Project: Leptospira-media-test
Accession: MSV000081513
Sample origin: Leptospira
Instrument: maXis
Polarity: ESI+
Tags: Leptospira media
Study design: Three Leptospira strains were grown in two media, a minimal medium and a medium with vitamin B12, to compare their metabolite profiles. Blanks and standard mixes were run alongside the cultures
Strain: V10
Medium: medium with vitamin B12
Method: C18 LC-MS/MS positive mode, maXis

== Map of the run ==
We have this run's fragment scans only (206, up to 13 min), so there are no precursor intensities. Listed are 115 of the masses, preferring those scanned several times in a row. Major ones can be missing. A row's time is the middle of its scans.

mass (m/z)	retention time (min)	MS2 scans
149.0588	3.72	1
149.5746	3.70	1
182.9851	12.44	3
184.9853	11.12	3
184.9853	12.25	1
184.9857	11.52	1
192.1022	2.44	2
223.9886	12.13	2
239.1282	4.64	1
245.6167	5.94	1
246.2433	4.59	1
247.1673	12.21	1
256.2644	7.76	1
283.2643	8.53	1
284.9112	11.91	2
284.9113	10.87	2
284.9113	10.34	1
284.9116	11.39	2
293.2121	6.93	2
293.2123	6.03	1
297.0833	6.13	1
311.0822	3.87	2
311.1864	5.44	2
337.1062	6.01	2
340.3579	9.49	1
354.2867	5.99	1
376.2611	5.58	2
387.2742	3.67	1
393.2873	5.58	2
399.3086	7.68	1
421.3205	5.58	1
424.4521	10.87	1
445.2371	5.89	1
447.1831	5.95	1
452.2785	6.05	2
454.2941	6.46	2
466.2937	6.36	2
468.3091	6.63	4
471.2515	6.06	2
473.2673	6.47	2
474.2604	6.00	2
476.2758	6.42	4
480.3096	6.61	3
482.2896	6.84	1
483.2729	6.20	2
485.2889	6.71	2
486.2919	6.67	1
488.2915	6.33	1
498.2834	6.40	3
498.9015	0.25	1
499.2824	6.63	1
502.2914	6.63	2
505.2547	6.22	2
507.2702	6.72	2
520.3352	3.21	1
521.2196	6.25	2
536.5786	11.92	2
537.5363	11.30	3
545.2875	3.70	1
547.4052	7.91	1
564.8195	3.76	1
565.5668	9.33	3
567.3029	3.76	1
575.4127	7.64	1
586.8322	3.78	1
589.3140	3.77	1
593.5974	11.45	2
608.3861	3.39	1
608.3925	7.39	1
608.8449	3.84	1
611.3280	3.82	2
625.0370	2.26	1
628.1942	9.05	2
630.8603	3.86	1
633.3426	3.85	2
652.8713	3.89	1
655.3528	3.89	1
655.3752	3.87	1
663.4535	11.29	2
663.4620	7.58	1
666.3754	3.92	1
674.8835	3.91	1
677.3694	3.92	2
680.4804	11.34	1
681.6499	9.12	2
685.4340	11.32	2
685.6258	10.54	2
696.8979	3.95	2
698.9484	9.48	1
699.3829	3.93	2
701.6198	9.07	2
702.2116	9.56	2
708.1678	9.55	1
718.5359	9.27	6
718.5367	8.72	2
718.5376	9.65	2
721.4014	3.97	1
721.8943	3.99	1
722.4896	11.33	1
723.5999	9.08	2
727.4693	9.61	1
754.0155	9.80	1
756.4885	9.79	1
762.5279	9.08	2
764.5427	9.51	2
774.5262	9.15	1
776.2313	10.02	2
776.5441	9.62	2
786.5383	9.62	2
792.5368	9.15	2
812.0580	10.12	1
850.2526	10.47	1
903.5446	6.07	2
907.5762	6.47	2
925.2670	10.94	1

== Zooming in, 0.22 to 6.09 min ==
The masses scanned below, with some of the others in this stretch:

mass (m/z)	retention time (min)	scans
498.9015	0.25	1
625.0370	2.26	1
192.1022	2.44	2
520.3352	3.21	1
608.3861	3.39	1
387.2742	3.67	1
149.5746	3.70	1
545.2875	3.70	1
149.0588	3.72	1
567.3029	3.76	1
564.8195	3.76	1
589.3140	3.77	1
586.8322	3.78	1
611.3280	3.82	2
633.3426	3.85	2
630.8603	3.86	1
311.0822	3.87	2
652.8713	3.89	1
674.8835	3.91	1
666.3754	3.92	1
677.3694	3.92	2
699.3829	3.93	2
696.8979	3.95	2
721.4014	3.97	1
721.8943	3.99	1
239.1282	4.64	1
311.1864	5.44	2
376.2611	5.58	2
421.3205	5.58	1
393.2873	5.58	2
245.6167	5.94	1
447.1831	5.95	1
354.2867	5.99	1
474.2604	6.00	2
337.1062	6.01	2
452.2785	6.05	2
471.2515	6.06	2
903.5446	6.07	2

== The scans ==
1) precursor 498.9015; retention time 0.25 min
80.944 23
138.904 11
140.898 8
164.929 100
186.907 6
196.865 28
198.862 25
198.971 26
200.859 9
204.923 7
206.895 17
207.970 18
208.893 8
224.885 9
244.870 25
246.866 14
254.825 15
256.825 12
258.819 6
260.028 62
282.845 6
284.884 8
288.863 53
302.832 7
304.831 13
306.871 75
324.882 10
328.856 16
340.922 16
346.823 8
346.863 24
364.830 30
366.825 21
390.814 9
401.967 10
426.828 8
Reads as salt cluster ion.

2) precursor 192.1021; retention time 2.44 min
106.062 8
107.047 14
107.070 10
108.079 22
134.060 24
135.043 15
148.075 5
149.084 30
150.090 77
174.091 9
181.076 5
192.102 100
Composition C11H14NO2+; not identified further. Class: Pyridines and derivatives.
Annotated peaks:
- 134.060 = C8H8NO+
- 148.075 = C9H10NO+
- 149.084 = C9H11NO+•
- 150.090 = C9H12NO+
- 174.091 = C11H12NO+
- 192.102 = C11H14NO2+ precursor

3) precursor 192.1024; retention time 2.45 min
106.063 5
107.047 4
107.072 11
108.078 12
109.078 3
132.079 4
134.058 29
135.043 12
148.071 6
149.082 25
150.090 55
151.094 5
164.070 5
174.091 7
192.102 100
Best ion formula, uncertain: C11H14NO2+. The call may need more than this one scan.
Annotated peaks:
- 107.072 = C7H9N+•
- 135.043 = C8H7O2+
- 150.090 = C9H12NO+
- 164.070 = C9H10NO2+
- 174.091 = C11H12NO+
- 192.102 = C11H14NO2+ precursor

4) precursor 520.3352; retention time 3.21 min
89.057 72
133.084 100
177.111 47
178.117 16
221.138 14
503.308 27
Composition C22H50NO12+; not identified further. A better scan would help confirm this.

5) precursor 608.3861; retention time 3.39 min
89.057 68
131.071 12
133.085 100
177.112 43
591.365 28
Composition C26H58NO14+; not identified further. A better scan would help confirm this.

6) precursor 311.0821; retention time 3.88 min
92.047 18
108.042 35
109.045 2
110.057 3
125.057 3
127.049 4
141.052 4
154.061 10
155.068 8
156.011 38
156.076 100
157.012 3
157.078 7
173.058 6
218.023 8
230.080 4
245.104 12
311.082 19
Likely Sulfadimethoxine, COc1cc(NS(=O)(=O)c2ccc(N)cc2)nc(OC)n1 (C12H14N4O4S, [M+H]+).
Chance of each structure for C12H14N4O4S [M+H]+:
- Sulfadimethoxine, COc1cc(NS(=O)(=O)c2ccc(N)cc2)nc(OC)n1 (0.79)
- sulphamoprine, COc1cc(OC)nc(NS(=O)(=O)c2ccc(N)cc2)n1 (0.09)
- Sulfadoxine, COc1ncnc(NS(=O)(=O)c2ccc(N)cc2)c1OC (0.05)
- none of these (0.07)
Annotated peaks:
- 154.061 = C6H8N3O2+ (*Nc1cc(OC)nc(OC)n1)
- 156.011 = C6H6NO2S+ (*S(=O)(=O)c1ccc(N)cc1)
- 156.076 = C6H10N3O2+ (*Nc1cc(OC)nc(OC)n1)
- 218.023 = C6H8N3O4S+ (*S(=O)(=O)Nc1cc(OC)nc(OC)n1)
- 245.104 = C12H13N4O2+
- 311.082 = C12H15N4O4S+ precursor

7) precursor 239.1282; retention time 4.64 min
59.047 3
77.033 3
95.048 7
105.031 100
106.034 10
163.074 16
Best ion formula, uncertain: C13H19O4+. This ion alone may not settle the call. Much of the strong signal is not assigned to this ion.

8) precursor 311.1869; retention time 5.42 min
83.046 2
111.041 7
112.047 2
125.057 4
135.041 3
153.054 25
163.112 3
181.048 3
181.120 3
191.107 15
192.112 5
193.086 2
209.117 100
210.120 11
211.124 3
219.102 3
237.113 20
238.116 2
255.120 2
Likely formula C17H26O5 ([M+H]+, ion C17H27O5+).
Annotated peaks:
- 153.054 = C8H9O3+
- 191.107 = C12H15O2+
- 209.117 = C12H17O3+
- 237.113 = C13H17O4+

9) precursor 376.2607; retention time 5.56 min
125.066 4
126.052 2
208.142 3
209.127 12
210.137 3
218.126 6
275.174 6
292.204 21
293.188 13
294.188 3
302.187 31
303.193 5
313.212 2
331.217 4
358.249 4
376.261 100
[M+H]+ of C21H33N3O3; best candidate, uncertain: CC(C)(C)C(=O)Nc1cc(NC(=O)C(C)(C)C)cc(NC(=O)C(C)(C)C)c1.
Chance of each structure for C21H33N3O3 [M+H]+:
- CC(C)(C)C(=O)Nc1cc(NC(=O)C(C)(C)C)cc(NC(=O)C(C)(C)C)c1 (0.70)
- none of these (0.30)
Annotated peaks:
- 209.127 = C11H17N2O2+
- 210.137 = C11H18N2O2+•
- 275.174 = C16H23N2O2+
- 358.249 = C21H32N3O2+
- 376.261 = C21H34N3O3+ precursor

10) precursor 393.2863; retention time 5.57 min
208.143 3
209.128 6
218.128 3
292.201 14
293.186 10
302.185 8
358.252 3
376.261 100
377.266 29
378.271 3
Appears at about the same time as scan 9, and the two masses fit one molecule, C21H33N3O3, as [M+H]+ there and [M+NH4]+ here. [M+NH4]+ of C21H33N3O3; best candidate, uncertain: CC(C)(C)C(=O)Nc1cc(NC(=O)C(C)(C)C)cc(NC(=O)C(C)(C)C)c1. Class: Benzene and substituted derivatives.
Chance of each structure for C21H33N3O3 [M+NH4]+:
- CC(C)(C)C(=O)Nc1cc(NC(=O)C(C)(C)C)cc(NC(=O)C(C)(C)C)c1 (0.67)
- N-[3,5-bis(2-methylbutanoylamino)phenyl]-2-methylbutanamide, CCC(C)C(=O)Nc1cc(NC(=O)C(C)CC)cc(NC(=O)C(C)CC)c1 (0.05)
- none of these (0.28)
Annotated peaks:
- 209.128 = C11H17N2O2+
- 292.201 = C16H26N3O2+
- 293.186 = C16H25N2O3+
- 376.261 = C21H34N3O3+

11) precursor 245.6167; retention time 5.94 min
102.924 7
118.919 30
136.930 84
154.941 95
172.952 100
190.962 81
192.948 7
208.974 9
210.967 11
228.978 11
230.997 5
Reads as inorganic or metal-containing ion.

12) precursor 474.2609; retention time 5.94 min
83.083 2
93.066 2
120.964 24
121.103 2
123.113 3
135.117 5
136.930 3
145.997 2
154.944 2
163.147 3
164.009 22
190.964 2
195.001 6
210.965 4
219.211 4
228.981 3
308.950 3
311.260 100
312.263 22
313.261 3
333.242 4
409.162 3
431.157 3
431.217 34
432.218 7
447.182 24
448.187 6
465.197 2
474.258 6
Likely formula C21H42NO7P ([M+Na]+, ion C21H42NNaO7P+). Class: Glycerophospholipids.
Annotated peaks:
- 135.117 = C10H15+
- 164.009 = C2H8NNaO4P+
- 219.211 = C16H27+
- 431.217 = C19H37NaO7P+
- 474.258 = C21H42NNaO7P+ precursor

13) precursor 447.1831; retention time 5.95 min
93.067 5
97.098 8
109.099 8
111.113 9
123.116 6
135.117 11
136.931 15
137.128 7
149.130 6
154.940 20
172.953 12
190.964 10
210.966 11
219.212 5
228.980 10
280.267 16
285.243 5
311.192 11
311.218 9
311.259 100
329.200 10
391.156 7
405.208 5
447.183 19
Small ions: 135.117 C10H15+, 123.116 C9H15+. Formula: undetermined. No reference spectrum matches.

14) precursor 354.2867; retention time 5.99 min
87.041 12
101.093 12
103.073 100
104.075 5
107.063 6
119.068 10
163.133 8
Composition C17H40NO6+; not identified further. A better scan would help confirm this. Much of the strong signal is not assigned to this ion.

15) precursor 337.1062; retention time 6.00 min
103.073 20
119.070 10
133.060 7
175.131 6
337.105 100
Best ion formula, uncertain: C18H18NaO5+. A better scan would help confirm this.

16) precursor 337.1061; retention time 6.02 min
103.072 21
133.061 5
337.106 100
Best ion formula, uncertain: C18H18NaO5+. A better scan would help confirm this.

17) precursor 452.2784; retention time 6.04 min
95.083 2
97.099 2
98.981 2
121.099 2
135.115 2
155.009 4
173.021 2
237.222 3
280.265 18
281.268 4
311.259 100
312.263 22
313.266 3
Elutes with scan 12, and the two masses fit one molecule, C21H42NO7P, as [M+Na]+ there and [M+H]+ here. Lipid: LPE 16:1 (C21H42NO7P, [M+H]+).
Annotated peaks:
- 155.009 = C3H8O5P+
- 280.265 = C18H34NO+
- 311.259 = C19H35O3+

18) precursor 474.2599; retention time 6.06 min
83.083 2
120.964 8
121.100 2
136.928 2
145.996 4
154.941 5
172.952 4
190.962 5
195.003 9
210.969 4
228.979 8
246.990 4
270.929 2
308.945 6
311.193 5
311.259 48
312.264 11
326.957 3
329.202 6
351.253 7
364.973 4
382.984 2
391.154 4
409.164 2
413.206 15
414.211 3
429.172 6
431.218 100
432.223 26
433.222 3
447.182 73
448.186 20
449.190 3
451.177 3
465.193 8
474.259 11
Elutes with scan 17, and the two masses fit one molecule, C21H42NO7P, as [M+H]+ there and [M+Na]+ here. Tentatively the lipid LPE 16:1 (C21H42NO7P, [M+Na]+).
Annotated peaks:
- 195.003 = C3H9NaO6P+
- 311.259 = C19H35O3+
- 413.206 = C19H35NaO6P+
- 431.218 = C19H37NaO7P+
- 474.259 = C21H42NNaO7P+ precursor

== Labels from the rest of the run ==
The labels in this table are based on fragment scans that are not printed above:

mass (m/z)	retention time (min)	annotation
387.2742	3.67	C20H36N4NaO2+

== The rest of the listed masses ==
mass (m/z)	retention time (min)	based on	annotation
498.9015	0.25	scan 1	probably a salt cluster ion
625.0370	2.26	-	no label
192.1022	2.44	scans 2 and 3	C11H14NO2+
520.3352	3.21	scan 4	probably C22H50NO12+
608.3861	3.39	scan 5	probably C26H58NO14+
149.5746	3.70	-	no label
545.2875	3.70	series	probably a PEG-type polymer or detergent, in a series with steps of C2H4O
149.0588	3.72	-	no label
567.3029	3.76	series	probably a PEG-type polymer or detergent, in a series with steps of C2H4O
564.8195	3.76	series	probably a PEG-type polymer or detergent, in a series with steps of C2H4O
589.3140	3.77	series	probably a PEG-type polymer or detergent, in a series with steps of C2H4O
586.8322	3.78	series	probably a PEG-type polymer or detergent, in a series with steps of C2H4O
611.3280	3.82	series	probably a PEG-type polymer or detergent, in a series with steps of C2H4O
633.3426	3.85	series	probably a PEG-type polymer or detergent, in a series with steps of C2H4O
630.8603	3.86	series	probably a PEG-type polymer or detergent, in a series with steps of C2H4O
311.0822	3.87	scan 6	likely Sulfadimethoxine, C12H14N4O4S [M+H]+, often an added standard
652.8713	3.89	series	probably a PEG-type polymer or detergent, in a series with steps of C2H4O
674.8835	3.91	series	probably a PEG-type polymer or detergent, in a series with steps of C2H4O
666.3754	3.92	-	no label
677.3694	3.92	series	probably a PEG-type polymer or detergent, in a series with steps of C2H4O
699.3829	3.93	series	probably a PEG-type polymer or detergent, in a series with steps of C2H4O
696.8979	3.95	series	probably a PEG-type polymer or detergent, in a series with steps of C2H4O
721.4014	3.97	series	probably a PEG-type polymer or detergent, in a series with steps of C2H4O
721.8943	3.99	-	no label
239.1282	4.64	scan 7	tentatively C13H19O4+ (the spectrum may be mixed)
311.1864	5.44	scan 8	probably C17H26O5 [M+H]+
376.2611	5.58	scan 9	tentatively CC(C)(C)C(=O)Nc1cc(NC(=O)C(C)(C)C)cc(NC(=O)C(C)(C)C)c1, C21H33N3O3 [M+H]+, usually a lab contaminant
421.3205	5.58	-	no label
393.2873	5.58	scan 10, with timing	probably [M+NH4]+ of the molecule that gives 376.2611 (C21H33N3O3), usually a lab contaminant
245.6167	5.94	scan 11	probably an inorganic or metal-containing ion
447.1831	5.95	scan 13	no label
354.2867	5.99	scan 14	probably C17H40NO6+ (the spectrum may be mixed)
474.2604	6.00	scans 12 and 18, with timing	probably [M+Na]+ of the molecule that gives 452.2785 (LPE 16:1)
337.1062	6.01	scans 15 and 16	tentatively C18H18NaO5+
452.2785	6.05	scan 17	LPE 16:1, C21H42NO7P [M+H]+
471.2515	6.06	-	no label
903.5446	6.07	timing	probably [2M+H]+ of the molecule that gives 452.2785 (LPE 16:1)

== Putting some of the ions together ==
- At 5.58 min, 2 masses probably come from one molecule, tentatively CC(C)(C)C(=O)Nc1cc(NC(=O)C(C)(C)C)cc(NC(=O)C(C)(C)C)c1 (C21H33N3O3), usually a lab contaminant: 376.2611 [M+H]+ and 393.2873 [M+NH4]+.
- At 6.05 min, 3 masses probably come from one molecule, LPE 16:1 (C21H42NO7P): 452.2785 [M+H]+, 474.2604 [M+Na]+ and 903.5446 [2M+H]+.